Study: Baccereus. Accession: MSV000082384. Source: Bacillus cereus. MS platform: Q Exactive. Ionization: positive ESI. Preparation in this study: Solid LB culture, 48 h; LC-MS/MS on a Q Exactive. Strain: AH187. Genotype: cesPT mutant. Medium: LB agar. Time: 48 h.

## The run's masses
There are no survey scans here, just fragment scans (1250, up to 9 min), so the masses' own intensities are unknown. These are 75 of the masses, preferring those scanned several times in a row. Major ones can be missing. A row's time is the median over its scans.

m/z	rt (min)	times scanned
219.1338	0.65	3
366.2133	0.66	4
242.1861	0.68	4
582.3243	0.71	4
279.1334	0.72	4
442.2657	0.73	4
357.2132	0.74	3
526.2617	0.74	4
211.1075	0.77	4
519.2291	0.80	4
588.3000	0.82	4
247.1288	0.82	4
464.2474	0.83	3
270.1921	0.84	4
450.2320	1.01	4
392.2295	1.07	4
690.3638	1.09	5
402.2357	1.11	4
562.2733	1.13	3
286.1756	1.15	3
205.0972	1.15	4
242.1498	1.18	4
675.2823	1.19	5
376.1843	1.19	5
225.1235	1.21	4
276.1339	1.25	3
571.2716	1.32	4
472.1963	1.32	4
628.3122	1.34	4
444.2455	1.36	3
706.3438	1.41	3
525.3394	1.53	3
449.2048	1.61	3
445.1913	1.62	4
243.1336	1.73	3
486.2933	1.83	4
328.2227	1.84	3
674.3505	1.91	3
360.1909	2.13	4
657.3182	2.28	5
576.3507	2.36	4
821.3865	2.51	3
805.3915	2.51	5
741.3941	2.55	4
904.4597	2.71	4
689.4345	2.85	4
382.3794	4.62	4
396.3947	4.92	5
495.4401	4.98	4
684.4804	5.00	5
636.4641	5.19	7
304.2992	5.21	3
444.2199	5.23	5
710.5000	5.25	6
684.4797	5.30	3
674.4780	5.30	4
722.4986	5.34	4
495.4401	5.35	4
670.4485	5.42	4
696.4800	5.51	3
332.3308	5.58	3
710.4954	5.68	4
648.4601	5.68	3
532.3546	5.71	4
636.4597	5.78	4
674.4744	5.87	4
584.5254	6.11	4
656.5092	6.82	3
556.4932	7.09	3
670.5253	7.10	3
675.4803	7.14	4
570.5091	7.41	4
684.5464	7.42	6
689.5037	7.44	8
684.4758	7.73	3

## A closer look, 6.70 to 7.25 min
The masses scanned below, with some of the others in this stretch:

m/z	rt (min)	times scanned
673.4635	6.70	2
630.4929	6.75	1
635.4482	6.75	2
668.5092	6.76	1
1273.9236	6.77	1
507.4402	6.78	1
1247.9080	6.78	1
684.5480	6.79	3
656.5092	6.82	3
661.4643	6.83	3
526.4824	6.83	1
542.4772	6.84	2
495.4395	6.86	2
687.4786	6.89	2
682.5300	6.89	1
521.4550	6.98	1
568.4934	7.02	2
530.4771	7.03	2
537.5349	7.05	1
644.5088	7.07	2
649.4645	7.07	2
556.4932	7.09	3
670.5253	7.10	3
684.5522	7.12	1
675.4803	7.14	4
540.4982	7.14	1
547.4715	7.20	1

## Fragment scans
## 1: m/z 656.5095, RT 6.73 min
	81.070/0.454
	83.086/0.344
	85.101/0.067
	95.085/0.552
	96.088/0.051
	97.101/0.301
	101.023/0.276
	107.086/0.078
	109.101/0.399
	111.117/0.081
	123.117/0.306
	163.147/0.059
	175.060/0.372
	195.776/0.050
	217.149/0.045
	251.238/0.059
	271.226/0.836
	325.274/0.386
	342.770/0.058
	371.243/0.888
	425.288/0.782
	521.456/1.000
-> Tentative composition C37H70NO8+.
Annotated peaks:
- 81.070 C6H9+
- 83.086 C6H11+
- 85.101 C6H13+
- 95.085 C7H11+
- 97.101 C7H13+
- 101.023 C4H5O3+
- 107.086 C8H11+
- 109.101 C8H13+
- 111.117 C8H15+
- 123.117 C9H15+
- 163.147 C12H19+
- 175.060 C7H11O5+
- 271.226 C16H31O3+
- 325.274 C20H37O3+
- 371.243 C20H35O6+
- 425.288 C24H41O6+
- 521.456 C33H61O4+ (loss of C4H9NO4)

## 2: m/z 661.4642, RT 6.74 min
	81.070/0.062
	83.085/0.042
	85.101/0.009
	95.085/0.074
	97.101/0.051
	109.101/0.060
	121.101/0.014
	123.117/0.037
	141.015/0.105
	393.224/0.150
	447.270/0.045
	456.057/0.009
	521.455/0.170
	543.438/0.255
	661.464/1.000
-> Tentative composition C37H66NaO8+.
Annotated peaks:
- 81.070 C6H9+
- 83.085 C6H11+
- 95.085 C7H11+
- 97.101 C7H13+
- 109.101 C8H13+
- 121.101 C9H13+
- 123.117 C9H15+
- 141.015 C4H6NaO4+
- 393.224 C20H34NaO6+
- 447.270 C24H40NaO6+
- 543.438 C33H60NaO4+ (loss of C4H6O4)
- 661.464 precursor

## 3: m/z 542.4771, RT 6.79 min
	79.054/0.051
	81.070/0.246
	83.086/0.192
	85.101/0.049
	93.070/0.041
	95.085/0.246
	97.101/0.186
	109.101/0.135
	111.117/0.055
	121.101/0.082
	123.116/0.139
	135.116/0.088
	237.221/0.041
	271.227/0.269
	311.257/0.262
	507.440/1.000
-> [M+NH4]+ of DG 13:0_16:1, C32H60O5 (rule-based lipid annotation). Chain lengths come from the fragments; sn-positions and double-bond positions are open.
Annotated peaks:
- 79.054 C6H7+
- 81.070 C6H9+
- 83.086 C6H11+
- 85.101 C6H13+
- 93.070 C7H9+
- 95.085 C7H11+
- 97.101 C7H13+
- 109.101 C8H13+
- 111.117 C8H15+
- 121.101 C9H13+
- 123.116 C9H15+
- 135.116 C10H15+
- 237.221 C16H29O+
- 271.227 C16H31O3+
- 311.257 C19H35O3+
- 507.440 C32H59O4+ (loss of H2O + NH3)

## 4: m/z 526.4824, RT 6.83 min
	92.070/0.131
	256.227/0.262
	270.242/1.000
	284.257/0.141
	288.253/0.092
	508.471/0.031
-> Composition C32H64NO4+; not identified further. Estimated probability 1.00.
Annotated peaks:
- 92.070 C3H10NO2+
- 256.227 C15H30NO2+
- 270.242 C16H32NO2+
- 284.257 C17H34NO2+
- 288.253 C16H34NO3+

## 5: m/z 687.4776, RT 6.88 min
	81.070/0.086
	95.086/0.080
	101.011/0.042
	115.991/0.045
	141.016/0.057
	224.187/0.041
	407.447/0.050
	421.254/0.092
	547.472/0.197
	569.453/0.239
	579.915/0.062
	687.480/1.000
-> Tentative composition C39H68NaO8+.
Annotated peaks:
- 81.070 C6H9+
- 95.086 C7H11+
- 141.016 C4H6NaO4+
- 421.254 C22H38NaO6+
- 547.472 C35H63O4+ (loss of C4H5NaO4)
- 569.453 C35H62NaO4+ (loss of C4H6O4)
- 687.480 precursor

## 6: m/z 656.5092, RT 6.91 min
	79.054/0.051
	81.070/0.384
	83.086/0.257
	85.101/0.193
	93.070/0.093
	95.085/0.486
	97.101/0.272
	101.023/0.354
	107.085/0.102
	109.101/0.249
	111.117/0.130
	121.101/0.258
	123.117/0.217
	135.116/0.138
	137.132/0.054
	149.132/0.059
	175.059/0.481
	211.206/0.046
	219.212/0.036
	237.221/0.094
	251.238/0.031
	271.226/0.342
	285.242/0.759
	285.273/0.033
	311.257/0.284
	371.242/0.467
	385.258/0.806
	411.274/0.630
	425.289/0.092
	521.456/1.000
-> Ion C37H70NO8+, likely [M+NH4]+ of C37H66O8; structure open. Estimated probability 0.99. Class: Glycerolipids.
Annotated peaks:
- 79.054 C6H7+
- 81.070 C6H9+
- 83.086 C6H11+
- 85.101 C6H13+
- 93.070 C7H9+
- 95.085 C7H11+
- 97.101 C7H13+
- 101.023 C4H5O3+
- 107.085 C8H11+
- 109.101 C8H13+
- 111.117 C8H15+
- 121.101 C9H13+
- 123.117 C9H15+
- 135.116 C10H15+
- 137.132 C10H17+
- 149.132 C11H17+
- 175.059 C7H11O5+
- 211.206 C14H27O+
- 237.221 C16H29O+
- 271.226 C16H31O3+
- 285.242 C17H33O3+
- 311.257 C19H35O3+
- 371.242 C20H35O6+
- 385.258 C21H37O6+
- 411.274 C23H39O6+
- 425.289 C24H41O6+
- 521.456 C33H61O4+ (loss of C4H9NO4)

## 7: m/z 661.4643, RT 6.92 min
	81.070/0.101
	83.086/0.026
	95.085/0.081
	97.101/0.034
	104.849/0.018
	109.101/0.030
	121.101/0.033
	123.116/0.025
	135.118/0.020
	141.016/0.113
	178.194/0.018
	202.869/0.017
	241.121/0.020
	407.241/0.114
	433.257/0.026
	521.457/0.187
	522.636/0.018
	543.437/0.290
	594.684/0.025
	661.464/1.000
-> Elutes with scan 6, and the two masses fit one molecule, C37H66O8, as [M+NH4]+ there and [M+Na]+ here. The ion is then C37H66NaO8+.
Annotated peaks:
- 81.070 C6H9+
- 83.086 C6H11+
- 95.085 C7H11+
- 97.101 C7H13+
- 109.101 C8H13+
- 121.101 C9H13+
- 123.116 C9H15+
- 141.016 C4H6NaO4+
- 241.121 C14H18NaO2+
- 433.257 C23H38NaO6+
- 521.457 C33H61O4+ (loss of C4H5NaO4)
- 543.437 C33H60NaO4+ (loss of C4H6O4)
- 661.464 precursor

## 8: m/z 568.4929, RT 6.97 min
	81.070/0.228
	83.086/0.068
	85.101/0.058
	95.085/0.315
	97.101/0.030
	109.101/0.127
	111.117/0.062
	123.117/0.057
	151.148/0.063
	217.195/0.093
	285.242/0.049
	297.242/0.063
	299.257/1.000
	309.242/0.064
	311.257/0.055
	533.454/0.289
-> Lipid: DG 31:2 (C34H62O5, [M+NH4]+).
Annotated peaks:
- 81.070 C6H9+
- 83.086 C6H11+
- 85.101 C6H13+
- 95.085 C7H11+
- 109.101 C8H13+
- 111.117 C8H15+
- 123.117 C9H15+
- 151.148 C11H19+
- 217.195 C16H25+
- 285.242 C17H33O3+
- 297.242 C18H33O3+
- 299.257 C18H35O3+
- 309.242 C19H33O3+
- 311.257 C19H35O3+
- 533.454 C34H61O4+ (loss of H2O + NH3)

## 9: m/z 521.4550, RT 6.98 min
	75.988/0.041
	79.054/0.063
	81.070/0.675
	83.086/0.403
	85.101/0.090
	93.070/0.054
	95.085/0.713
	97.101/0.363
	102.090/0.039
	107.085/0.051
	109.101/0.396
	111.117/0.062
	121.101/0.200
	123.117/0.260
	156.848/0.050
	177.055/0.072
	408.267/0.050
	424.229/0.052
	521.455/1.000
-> Ion C33H61O4+, likely [M+H-H2O]+ of C33H62O5; structure open. Estimated probability 0.95.
Annotated peaks:
- 79.054 C6H7+
- 81.070 C6H9+
- 83.086 C6H11+
- 85.101 C6H13+
- 93.070 C7H9+
- 95.085 C7H11+
- 97.101 C7H13+
- 107.085 C8H11+
- 109.101 C8H13+
- 111.117 C8H15+
- 121.101 C9H13+
- 123.117 C9H15+
- 521.455 precursor

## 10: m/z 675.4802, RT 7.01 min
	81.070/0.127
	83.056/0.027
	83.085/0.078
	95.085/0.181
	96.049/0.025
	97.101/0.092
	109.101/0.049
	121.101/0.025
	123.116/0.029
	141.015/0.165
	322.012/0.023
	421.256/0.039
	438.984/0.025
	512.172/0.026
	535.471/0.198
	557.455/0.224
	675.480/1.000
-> Tentative composition C38H68NaO8+.
Annotated peaks:
- 81.070 C6H9+
- 83.085 C6H11+
- 95.085 C7H11+
- 97.101 C7H13+
- 109.101 C8H13+
- 121.101 C9H13+
- 123.116 C9H15+
- 141.015 C4H6NaO4+
- 675.480 precursor

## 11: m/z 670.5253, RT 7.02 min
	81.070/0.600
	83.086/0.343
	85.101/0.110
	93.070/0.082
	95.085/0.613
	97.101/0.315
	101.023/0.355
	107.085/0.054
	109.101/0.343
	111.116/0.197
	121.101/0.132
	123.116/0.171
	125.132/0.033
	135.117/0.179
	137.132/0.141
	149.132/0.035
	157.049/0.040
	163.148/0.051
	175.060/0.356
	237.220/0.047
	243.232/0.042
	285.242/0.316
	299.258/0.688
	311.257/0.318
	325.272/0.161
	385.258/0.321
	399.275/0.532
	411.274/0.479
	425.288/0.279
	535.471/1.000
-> Ion C38H72NO8+, likely [M+NH4]+ of C38H68O8; structure open. Estimated probability 0.98.
Annotated peaks:
- 81.070 C6H9+
- 83.086 C6H11+
- 85.101 C6H13+
- 93.070 C7H9+
- 95.085 C7H11+
- 97.101 C7H13+
- 101.023 C4H5O3+
- 107.085 C8H11+
- 109.101 C8H13+
- 111.116 C8H15+
- 121.101 C9H13+
- 123.116 C9H15+
- 135.117 C10H15+
- 137.132 C10H17+
- 163.148 C12H19+
- 175.060 C7H11O5+
- 237.220 C16H29O+
- 243.232 C15H31O2+
- 285.242 C17H33O3+
- 299.258 C18H35O3+
- 311.257 C19H35O3+
- 385.258 C21H37O6+
- 399.275 C22H39O6+
- 411.274 C23H39O6+
- 425.288 C24H41O6+
- 535.471 C34H63O4+ (loss of C4H9NO4)

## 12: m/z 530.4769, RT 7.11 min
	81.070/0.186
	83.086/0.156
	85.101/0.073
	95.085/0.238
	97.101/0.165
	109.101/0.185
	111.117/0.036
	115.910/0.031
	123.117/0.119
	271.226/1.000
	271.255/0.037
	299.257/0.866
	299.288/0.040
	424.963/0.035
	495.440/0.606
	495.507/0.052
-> The fragments point to diacylglycerol: DG 13:0_15:0, C31H60O5, [M+NH4]+.
Annotated peaks:
- 81.070 C6H9+
- 83.086 C6H11+
- 85.101 C6H13+
- 95.085 C7H11+
- 97.101 C7H13+
- 109.101 C8H13+
- 123.117 C9H15+
- 271.226 C16H31O3+
- 299.257 C18H35O3+
- 495.440 C31H59O4+ (loss of H2O + NH3)

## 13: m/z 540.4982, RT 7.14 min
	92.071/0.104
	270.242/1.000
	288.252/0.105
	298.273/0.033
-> Composition C33H66NO4+; not identified further. Estimated probability 0.92. Class: Fatty Acyls.
Annotated peaks:
- 92.071 C3H10NO2+
- 270.242 C16H32NO2+
- 288.252 C16H34NO3+

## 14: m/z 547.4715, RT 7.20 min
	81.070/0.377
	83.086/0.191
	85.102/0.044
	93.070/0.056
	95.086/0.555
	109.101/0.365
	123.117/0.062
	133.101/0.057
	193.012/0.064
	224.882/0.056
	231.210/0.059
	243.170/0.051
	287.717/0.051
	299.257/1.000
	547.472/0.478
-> Tentative composition C35H63O4+. Estimated probability 0.84.
Annotated peaks:
- 81.070 C6H9+
- 83.086 C6H11+
- 93.070 C7H9+
- 95.086 C7H11+
- 109.101 C8H13+
- 123.117 C9H15+
- 133.101 C10H13+
- 231.210 C17H27+
- 299.257 C18H35O3+
- 547.472 precursor

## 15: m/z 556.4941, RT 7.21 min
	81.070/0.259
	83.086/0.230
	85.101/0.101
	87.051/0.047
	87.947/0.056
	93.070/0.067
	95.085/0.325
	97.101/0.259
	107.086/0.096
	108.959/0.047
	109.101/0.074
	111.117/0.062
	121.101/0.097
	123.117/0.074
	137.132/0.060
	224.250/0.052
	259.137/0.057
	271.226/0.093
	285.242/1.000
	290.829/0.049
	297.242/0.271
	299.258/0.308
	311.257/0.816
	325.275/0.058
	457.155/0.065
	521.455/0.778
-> [M+NH4]+ of DG 14:0_16:1, C33H62O5 (rule-based lipid annotation). Chain lengths come from the fragments; sn-positions and double-bond positions are open.
Annotated peaks:
- 81.070 C6H9+
- 83.086 C6H11+
- 85.101 C6H13+
- 93.070 C7H9+
- 95.085 C7H11+
- 97.101 C7H13+
- 107.086 C8H11+
- 109.101 C8H13+
- 111.117 C8H15+
- 121.101 C9H13+
- 123.117 C9H15+
- 137.132 C10H17+
- 271.226 C16H31O3+
- 285.242 C17H33O3+
- 297.242 C18H33O3+
- 299.258 C18H35O3+
- 311.257 C19H35O3+
- 521.455 C33H61O4+ (loss of H2O + NH3)

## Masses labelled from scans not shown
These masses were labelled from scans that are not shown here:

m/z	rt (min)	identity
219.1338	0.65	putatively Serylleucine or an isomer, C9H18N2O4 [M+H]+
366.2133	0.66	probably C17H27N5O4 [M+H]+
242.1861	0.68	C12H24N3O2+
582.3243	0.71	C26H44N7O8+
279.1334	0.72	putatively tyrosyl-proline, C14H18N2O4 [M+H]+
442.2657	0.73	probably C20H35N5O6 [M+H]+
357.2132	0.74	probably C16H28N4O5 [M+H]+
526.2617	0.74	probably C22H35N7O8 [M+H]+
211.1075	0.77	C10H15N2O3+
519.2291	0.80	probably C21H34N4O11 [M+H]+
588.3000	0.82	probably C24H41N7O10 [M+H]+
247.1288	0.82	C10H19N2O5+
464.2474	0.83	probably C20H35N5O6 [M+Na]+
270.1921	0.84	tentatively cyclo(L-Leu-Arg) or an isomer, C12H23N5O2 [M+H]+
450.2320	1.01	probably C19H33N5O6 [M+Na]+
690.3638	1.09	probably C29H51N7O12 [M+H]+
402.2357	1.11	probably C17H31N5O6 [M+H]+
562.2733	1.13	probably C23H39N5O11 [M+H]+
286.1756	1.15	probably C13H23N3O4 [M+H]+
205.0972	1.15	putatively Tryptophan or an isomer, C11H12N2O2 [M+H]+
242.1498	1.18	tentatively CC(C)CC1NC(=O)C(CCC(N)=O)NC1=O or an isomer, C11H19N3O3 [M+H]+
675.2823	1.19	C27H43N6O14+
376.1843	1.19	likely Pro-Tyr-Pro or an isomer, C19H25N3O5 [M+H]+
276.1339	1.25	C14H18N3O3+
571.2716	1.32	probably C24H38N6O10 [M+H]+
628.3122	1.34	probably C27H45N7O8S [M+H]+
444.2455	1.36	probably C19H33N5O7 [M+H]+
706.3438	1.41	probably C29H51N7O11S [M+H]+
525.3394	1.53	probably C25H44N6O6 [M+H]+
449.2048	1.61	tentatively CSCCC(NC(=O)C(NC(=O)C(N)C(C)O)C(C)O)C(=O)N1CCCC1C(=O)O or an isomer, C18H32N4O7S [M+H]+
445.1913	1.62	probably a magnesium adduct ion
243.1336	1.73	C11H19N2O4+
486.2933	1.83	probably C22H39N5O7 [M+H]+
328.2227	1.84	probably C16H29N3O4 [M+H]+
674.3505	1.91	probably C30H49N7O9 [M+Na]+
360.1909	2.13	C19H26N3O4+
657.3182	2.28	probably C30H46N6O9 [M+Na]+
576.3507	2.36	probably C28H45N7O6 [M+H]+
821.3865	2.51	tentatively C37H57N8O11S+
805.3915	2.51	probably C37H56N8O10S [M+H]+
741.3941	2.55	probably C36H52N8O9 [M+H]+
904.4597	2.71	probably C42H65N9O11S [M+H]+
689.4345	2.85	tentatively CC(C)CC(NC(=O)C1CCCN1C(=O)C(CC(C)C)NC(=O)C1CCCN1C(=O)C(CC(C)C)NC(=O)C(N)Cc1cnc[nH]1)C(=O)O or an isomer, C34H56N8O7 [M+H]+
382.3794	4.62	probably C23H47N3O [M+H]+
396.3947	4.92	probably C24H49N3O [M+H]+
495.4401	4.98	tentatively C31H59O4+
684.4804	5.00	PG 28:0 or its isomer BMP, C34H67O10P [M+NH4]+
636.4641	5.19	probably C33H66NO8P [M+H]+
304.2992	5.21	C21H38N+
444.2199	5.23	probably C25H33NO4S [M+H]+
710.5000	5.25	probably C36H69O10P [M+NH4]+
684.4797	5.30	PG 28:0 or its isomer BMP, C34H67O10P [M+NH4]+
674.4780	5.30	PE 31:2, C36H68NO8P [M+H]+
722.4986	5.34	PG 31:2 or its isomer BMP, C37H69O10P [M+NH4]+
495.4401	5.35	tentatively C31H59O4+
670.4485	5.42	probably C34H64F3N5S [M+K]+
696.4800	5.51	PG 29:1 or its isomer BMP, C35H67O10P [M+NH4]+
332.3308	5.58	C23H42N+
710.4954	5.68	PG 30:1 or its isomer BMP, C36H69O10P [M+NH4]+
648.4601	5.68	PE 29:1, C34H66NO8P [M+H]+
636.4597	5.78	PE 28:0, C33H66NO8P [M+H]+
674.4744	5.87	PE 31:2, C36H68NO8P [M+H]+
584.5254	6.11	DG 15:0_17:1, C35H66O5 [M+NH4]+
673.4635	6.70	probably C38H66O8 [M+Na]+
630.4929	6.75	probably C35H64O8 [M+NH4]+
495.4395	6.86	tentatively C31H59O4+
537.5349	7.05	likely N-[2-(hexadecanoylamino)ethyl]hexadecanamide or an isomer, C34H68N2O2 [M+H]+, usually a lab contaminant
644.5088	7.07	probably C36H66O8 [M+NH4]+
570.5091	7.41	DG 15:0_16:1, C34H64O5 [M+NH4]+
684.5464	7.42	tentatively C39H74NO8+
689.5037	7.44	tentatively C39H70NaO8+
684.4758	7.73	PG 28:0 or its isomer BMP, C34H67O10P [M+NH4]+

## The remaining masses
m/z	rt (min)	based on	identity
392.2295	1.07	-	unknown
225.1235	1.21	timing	probably [M+H-NH3]+ of the molecule that gives 242.1498 (tentatively CC(C)CC1NC(=O)C(CCC(N)=O)NC1=O or an isomer)
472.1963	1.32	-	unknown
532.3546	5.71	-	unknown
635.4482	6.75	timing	probably [M+Na]+ of the molecule that gives 630.4929 (C35H64O8)
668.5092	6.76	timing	probably [M+NH4]+ of the molecule that gives 673.4635 (C38H66O8)
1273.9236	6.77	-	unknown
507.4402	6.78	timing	probably [M+H-H2O]+ of the molecule that gives 542.4772 (DG 13:0_16:1)
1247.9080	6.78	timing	probably [2M+Na]+ of the molecule that gives 630.4929 (C35H64O8)
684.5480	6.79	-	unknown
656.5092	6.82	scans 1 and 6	probably C37H66O8 [M+NH4]+
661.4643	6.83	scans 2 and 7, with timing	probably [M+Na]+ of the molecule that gives 656.5092 (C37H66O8)
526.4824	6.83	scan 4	C32H64NO4+
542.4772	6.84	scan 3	DG 13:0_16:1, C32H60O5 [M+NH4]+
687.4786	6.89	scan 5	tentatively C39H68NaO8+
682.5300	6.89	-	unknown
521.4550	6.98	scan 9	probably C33H62O5 [M+H-H2O]+
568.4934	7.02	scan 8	DG 31:2, C34H62O5 [M+NH4]+
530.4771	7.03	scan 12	DG 13:0_15:0, C31H60O5 [M+NH4]+
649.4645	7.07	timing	probably [M+Na]+ of the molecule that gives 644.5088 (C36H66O8)
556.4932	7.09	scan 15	DG 14:0_16:1, C33H62O5 [M+NH4]+
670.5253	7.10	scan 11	probably C38H68O8 [M+NH4]+
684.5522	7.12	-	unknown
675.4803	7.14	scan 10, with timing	probably [M+Na]+ of the molecule that gives 670.5253 (C38H68O8)
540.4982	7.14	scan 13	C33H66NO4+
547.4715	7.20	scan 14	tentatively C35H63O4+

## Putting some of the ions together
- At 1.18 min, 2 masses probably come from one molecule, tentatively CC(C)CC1NC(=O)C(CCC(N)=O)NC1=O or an isomer (C11H19N3O3): 242.1498 [M+H]+ and 225.1235 [M+H-NH3]+.
- At 6.70 min, 2 masses probably come from one molecule, C38H66O8: 673.4635 [M+Na]+ and 668.5092 [M+NH4]+.
- At 6.75 min, 3 masses probably come from one molecule, C35H64O8: 630.4929 [M+NH4]+, 635.4482 [M+Na]+ and 1247.9080 [2M+Na]+.
- At 6.82 min, 2 masses probably come from one molecule, C37H66O8: 656.5092 [M+NH4]+ and 661.4643 [M+Na]+.
- At 6.84 min, 2 masses probably come from one molecule, DG 13:0_16:1 (C32H60O5): 542.4772 [M+NH4]+ and 507.4402 [M+H-H2O]+.
- At 7.07 min, 2 masses probably come from one molecule, C36H66O8: 644.5088 [M+NH4]+ and 649.4645 [M+Na]+.
- At 7.10 min, 2 masses probably come from one molecule, C38H68O8: 670.5253 [M+NH4]+ and 675.4803 [M+Na]+.